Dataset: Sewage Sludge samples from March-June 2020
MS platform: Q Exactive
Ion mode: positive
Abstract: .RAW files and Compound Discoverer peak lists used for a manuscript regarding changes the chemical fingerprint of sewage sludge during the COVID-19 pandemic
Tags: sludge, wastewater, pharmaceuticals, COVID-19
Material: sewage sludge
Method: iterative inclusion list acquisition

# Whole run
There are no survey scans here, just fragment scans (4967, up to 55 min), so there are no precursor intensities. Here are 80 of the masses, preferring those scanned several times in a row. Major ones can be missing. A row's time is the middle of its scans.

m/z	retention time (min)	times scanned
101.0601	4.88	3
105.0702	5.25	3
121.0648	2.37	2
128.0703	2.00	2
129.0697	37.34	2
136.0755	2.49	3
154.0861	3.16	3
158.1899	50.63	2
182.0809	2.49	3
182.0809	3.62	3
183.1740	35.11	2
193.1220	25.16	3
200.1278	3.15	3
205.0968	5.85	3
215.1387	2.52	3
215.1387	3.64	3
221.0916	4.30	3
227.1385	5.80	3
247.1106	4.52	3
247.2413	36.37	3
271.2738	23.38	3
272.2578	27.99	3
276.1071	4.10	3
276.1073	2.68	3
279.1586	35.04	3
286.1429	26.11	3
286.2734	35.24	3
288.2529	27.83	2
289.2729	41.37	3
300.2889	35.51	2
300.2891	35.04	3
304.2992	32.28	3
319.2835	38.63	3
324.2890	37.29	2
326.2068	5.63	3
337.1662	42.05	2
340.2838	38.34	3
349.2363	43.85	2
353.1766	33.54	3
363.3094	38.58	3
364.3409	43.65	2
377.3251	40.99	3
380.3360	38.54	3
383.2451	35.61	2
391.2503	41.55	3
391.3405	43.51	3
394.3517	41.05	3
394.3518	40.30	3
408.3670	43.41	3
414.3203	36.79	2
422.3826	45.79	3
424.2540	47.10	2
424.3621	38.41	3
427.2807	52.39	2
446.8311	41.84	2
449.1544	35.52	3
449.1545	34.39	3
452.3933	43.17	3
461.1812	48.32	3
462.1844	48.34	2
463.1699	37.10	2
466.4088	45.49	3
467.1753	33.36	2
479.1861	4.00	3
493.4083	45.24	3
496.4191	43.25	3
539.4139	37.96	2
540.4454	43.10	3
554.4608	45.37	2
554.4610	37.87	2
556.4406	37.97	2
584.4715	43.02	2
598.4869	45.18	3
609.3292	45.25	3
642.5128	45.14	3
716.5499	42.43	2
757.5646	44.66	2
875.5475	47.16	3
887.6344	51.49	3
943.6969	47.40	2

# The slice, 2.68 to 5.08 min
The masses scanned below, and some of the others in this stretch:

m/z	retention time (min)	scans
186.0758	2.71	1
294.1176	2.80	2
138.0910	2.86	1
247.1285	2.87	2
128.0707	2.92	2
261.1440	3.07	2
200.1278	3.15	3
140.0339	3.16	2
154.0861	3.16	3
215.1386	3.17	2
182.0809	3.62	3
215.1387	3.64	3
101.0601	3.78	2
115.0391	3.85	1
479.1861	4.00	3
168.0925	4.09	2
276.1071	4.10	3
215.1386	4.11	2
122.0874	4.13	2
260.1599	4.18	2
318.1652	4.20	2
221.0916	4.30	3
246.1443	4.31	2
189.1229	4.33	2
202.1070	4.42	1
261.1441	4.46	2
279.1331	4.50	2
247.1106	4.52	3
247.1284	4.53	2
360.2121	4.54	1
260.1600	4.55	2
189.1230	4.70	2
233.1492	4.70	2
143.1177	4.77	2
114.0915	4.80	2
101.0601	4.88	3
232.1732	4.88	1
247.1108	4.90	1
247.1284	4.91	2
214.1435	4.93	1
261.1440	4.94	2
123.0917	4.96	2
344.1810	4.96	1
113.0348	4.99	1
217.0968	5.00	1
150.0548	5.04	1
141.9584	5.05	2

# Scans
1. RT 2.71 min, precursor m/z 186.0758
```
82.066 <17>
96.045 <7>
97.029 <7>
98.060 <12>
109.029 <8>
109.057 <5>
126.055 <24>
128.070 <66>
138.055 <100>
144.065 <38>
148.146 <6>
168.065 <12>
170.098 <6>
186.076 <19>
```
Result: Ion formula C8H12NO4+; adduct and structure open. (p = 1.00).
Peaks: 82.066 = C5H8N+ | 96.045 = C5H6NO+ (C3H6O3 lost) | 97.029 = C5H5O2+ (C3H7NO2 lost) | 98.060 = C5H8NO+ (C3H4O3 lost) | 109.029 = C6H5O2+ (C2H7NO2 lost) | 126.055 = C6H8NO2+ (C2H4O2 lost) | 128.070 = C6H10NO2+ (C2H2O2 lost) | 138.055 = C7H8NO2+ (CH4O2 lost) | 144.065 = C6H10NO3+ (C2H2O lost) | 186.076 = C8H12NO4+ precursor

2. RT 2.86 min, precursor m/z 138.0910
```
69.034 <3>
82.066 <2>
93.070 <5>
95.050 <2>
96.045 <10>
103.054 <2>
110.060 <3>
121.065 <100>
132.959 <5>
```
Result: Putatively Tyramine (C8H11NO, [M+H]+): NCCc1ccc(O)cc1 The spectrum does not separate it from m-Tyramine (NCCc1cccc(O)c1). Class: Benzenoids > Benzene and substituted derivatives.
Peaks: 93.070 = C7H9+ (CH3NO lost) | 95.050 = C6H7O+ (C2H5N lost) | 103.054 = C8H7+ (H2O + NH3 lost) | 121.065 = C8H9O+ (NH3 lost)

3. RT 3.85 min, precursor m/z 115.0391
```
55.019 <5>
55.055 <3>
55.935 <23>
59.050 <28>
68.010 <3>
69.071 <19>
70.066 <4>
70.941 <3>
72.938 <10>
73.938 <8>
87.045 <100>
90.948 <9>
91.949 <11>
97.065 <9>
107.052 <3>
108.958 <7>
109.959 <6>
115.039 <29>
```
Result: Ion formula C5H7O3+; adduct and structure open. May be an in-source fragment. (p = 1.00).
Peaks: 55.019 = C3H3O+ (C2H4O2 lost) | 59.050 = C3H7O+ (C2O2 lost) | 87.045 = C4H7O2+ (CO lost) | 115.039 = C5H7O3+ precursor

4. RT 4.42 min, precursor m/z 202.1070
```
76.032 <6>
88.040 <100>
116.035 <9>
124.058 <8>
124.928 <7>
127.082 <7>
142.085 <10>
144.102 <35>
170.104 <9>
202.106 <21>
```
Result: Ion formula C9H16NO4+; adduct and structure open. (p = 1.00).
Peaks: 88.040 = C3H6NO2+ | 116.035 = C4H6NO3+ (C5H10O lost) | 144.102 = C7H14NO2+ (C2H2O2 lost) | 202.106 = C9H16NO4+ precursor

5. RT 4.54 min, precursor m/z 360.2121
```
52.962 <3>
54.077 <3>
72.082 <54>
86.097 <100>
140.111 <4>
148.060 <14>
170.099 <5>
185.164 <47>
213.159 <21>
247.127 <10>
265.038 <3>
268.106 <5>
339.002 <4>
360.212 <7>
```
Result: Tentative composition C16H30N3O6+. This spectrum alone may not be enough to confirm it. (p = 0.81).
Peaks: 72.082 = C4H10N+ | 86.097 = C5H12N+ | 148.060 = C5H10NO4+ | 360.212 = C16H30N3O6+ precursor

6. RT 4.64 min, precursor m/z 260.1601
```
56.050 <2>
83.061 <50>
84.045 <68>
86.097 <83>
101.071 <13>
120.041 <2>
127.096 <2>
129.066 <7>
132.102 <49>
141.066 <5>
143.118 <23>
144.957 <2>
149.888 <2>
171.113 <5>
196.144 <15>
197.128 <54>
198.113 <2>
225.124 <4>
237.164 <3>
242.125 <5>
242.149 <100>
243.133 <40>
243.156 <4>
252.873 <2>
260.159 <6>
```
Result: C11H22N3O4+; most likely C11H21N3O4 as [M+H]+. No structure assigned. (p = 0.99). Class: Carboxylic acids and derivatives.
Peaks: 83.061 = C4H7N2+ | 84.045 = C4H6NO+ | 86.097 = C5H12N+ | 101.071 = C4H9N2O+ | 129.066 = C5H9N2O2+ | 132.102 = C6H14NO2+ | 141.066 = C6H9N2O2+ | 143.118 = C7H15N2O+ | 171.113 = C8H15N2O2+ (C3H7NO2 lost) | 196.144 = C10H18N3O+ (CH2O2 + H2O lost) | 197.128 = C10H17N2O2+ (CH5NO2 lost) | 225.124 = C11H17N2O3+ (H2O + NH3 lost) | 242.149 = C11H20N3O3+ (H2O lost) | 260.159 = C11H22N3O4+ precursor
Structure candidates for C11H21N3O4 [M+H]+, most likely first: Gln-Ile, CCC(C)C(NC(=O)C(N)CCC(N)=O)C(=O)O (10%) | Gln-Leu, CC(C)CC(NC(=O)C(N)CCC(N)=O)C(=O)O (6%) | none of these (84%)

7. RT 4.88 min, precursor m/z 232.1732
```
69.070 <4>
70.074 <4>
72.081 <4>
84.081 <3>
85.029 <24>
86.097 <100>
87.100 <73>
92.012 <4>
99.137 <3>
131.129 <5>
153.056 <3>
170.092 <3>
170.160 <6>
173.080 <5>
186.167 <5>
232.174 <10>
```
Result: C11H23N2O3+; most likely C11H22N2O3 as [M+H]+. No structure assigned. (p = 0.91) Class: Carboxylic acids and derivatives. What was isolated is the M+1 isotope of that ion.

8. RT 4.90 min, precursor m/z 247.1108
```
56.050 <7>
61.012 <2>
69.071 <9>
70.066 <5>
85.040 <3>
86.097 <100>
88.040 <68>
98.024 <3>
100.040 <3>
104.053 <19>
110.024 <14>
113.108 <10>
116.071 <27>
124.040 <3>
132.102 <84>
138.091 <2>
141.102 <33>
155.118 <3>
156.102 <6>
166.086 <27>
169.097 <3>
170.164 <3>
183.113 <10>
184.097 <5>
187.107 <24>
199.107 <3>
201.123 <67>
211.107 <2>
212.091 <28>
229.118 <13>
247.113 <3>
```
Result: [M+H]+ of C10H18N2O3S; a weak lead is Methionylproline, CSCCC(N)C(=O)N1CCCC1C(=O)O or something close to it. (p = 0.67). Class: Carboxylic acids and derivatives.
Peaks: 56.050 = C3H6N+ | 69.071 = C5H9+ | 70.066 = C4H8N+ | 86.097 = C5H12N+ | 88.040 = C3H6NO2+ | 104.053 = C4H10NS+ | 110.024 = C5H4NO2+ | 113.108 = C6H13N2+ | 116.071 = C5H10NO2+ | 132.102 = C6H14NO2+ | 141.102 = C7H13N2O+ | 156.102 = C8H14NO2+ (C2H5NOS lost) | 166.086 = C9H12NO2+ | 183.113 = C9H15N2O2+ (CH4OS lost) | 184.097 = C9H14NO3+ (CH5NS lost) | 187.107 = C8H15N2O3+ (C2H4S lost) | 201.123 = C9H17N2O3+ (CH2S lost) | 247.113 = C10H19N2O3S+ precursor

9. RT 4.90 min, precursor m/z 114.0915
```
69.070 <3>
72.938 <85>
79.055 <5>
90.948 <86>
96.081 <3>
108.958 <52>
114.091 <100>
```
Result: Tentative composition C6H12NO+. Much of the strong signal is not assigned to this ion.

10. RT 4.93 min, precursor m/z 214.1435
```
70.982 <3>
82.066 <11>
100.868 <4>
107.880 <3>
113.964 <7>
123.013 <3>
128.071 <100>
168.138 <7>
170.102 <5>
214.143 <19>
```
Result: C11H20NO3+; most likely C11H19NO3 as [M+H]+. No structure assigned. (p = 0.88). Class: Carboxylic acids and derivatives.
Peaks: 82.066 = C5H8N+ | 128.071 = C6H10NO2+ (C5H10O lost) | 168.138 = C10H18NO+ (CH2O2 lost) | 214.143 = C11H20NO3+ precursor
Structure candidates for C11H19NO3 [M+H]+, most likely first: CCCC(=O)CC1CCCC(C(=O)O)N1 (in silico) (12%) | none of these (88%)

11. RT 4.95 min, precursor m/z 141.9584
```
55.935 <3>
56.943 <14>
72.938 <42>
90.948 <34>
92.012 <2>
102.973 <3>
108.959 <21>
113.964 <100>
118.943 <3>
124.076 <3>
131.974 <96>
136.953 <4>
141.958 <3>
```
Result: Reads as inorganic or metal-containing ion. (p = 0.80)

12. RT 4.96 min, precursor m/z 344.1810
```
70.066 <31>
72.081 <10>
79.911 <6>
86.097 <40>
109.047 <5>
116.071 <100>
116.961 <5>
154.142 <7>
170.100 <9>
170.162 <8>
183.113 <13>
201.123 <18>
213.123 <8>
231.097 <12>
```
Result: C15H26N3O6+; most likely C15H25N3O6 as [M+H]+. No structure assigned. (p = 0.95). Class: Polypeptides.
Peaks: 70.066 = C4H8N+ | 72.081 = C4H10N+ | 86.097 = C5H12N+ | 116.071 = C5H10NO2+ | 183.113 = C9H15N2O2+ | 201.123 = C9H17N2O3+ | 213.123 = C10H17N2O3+ | 231.097 = C9H15N2O5+
Structure candidates for C15H25N3O6 [M+H]+, most likely first: Ile-Asp-Pro, CCC(C)C(N)C(=O)NC(CC(=O)O)C(=O)N1CCCC1C(=O)O (49%) | Leu-Asp-Pro, CC(C)CC(N)C(=O)NC(CC(=O)O)C(=O)N1CCCC1C(=O)O (11%) | none of these (40%)

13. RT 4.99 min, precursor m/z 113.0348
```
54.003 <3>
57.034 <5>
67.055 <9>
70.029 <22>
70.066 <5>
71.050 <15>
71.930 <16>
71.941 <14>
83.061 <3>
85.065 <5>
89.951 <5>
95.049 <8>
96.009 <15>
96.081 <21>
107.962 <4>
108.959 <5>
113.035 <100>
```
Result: Likely Uracil, O=c1cc[nH]c(=O)[nH]1 (C4H4N2O2, [M+H]+).

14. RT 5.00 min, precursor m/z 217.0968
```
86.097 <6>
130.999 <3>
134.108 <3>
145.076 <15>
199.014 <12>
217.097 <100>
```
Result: Tentative composition C12H13N2O2+. This scan alone may not settle the call.

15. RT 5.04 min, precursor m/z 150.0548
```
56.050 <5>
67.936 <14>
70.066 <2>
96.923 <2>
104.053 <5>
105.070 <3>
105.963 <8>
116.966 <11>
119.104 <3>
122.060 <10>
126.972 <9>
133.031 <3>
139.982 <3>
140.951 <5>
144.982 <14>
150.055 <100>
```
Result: Mass differences fit CO to 122.060. Fragments with one fitting formula: 122.060 C7H8NO+. No confident formula. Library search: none.

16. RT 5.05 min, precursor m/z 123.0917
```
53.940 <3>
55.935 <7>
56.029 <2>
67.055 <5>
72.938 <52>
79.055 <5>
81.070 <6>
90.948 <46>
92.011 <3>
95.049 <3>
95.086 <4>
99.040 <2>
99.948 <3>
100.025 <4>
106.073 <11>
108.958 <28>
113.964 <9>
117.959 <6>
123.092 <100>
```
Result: Tentative composition C7H11N2+. This spectrum alone may not be enough to confirm it. Much of the strong signal is not assigned to this ion.

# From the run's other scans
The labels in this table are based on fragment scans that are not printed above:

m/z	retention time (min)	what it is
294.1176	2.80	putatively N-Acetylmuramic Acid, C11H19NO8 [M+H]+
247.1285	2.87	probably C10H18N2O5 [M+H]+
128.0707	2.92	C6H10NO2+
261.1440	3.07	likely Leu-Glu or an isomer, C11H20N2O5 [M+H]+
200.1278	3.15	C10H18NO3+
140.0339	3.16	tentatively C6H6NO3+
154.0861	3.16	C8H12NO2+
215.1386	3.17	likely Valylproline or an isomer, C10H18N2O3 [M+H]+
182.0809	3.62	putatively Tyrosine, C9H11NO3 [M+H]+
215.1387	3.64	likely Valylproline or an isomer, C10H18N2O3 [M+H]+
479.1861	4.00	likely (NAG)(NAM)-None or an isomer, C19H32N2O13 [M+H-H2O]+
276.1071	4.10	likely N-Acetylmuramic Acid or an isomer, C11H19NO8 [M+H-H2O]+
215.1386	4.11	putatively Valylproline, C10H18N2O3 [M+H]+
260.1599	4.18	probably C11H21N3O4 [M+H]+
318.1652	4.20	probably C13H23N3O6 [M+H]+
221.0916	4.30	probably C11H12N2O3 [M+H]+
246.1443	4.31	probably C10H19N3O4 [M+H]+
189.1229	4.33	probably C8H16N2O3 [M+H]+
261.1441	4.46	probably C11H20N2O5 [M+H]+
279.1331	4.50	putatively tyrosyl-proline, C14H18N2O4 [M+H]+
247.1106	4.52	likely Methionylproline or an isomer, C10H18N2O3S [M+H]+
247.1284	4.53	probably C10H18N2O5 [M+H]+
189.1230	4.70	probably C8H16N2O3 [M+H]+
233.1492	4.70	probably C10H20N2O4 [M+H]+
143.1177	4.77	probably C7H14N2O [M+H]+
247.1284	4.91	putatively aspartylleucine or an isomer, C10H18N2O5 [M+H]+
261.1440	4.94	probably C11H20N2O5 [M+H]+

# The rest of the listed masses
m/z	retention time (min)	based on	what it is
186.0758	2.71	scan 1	C8H12NO4+
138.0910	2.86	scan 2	putatively Tyramine or an isomer, C8H11NO [M+H]+
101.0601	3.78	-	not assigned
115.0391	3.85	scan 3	C5H7O3+
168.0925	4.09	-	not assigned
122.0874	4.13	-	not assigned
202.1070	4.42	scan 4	C9H16NO4+
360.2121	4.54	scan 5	tentatively C16H30N3O6+
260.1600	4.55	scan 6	probably C11H21N3O4 [M+H]+
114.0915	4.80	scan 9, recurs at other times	tentatively C6H12NO+ (the spectrum may be mixed) (perhaps background, or a peak's tail)
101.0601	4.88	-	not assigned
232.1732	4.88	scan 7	perhaps an isotope peak of C11H23N2O3+
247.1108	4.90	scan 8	tentatively Methionylproline or an isomer, C10H18N2O3S [M+H]+
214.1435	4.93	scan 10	probably C11H19NO3 [M+H]+
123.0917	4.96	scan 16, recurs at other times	tentatively C7H11N2+ (the spectrum may be mixed) (perhaps background, or a peak's tail)
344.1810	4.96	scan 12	probably C15H25N3O6 [M+H]+
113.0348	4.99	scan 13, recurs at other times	likely Uracil, C4H4N2O2 [M+H]+ (perhaps background, or a peak's tail)
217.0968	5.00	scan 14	tentatively C12H13N2O2+
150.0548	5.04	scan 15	not assigned
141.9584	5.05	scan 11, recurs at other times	probably an inorganic or metal-containing ion (perhaps background, or a peak's tail)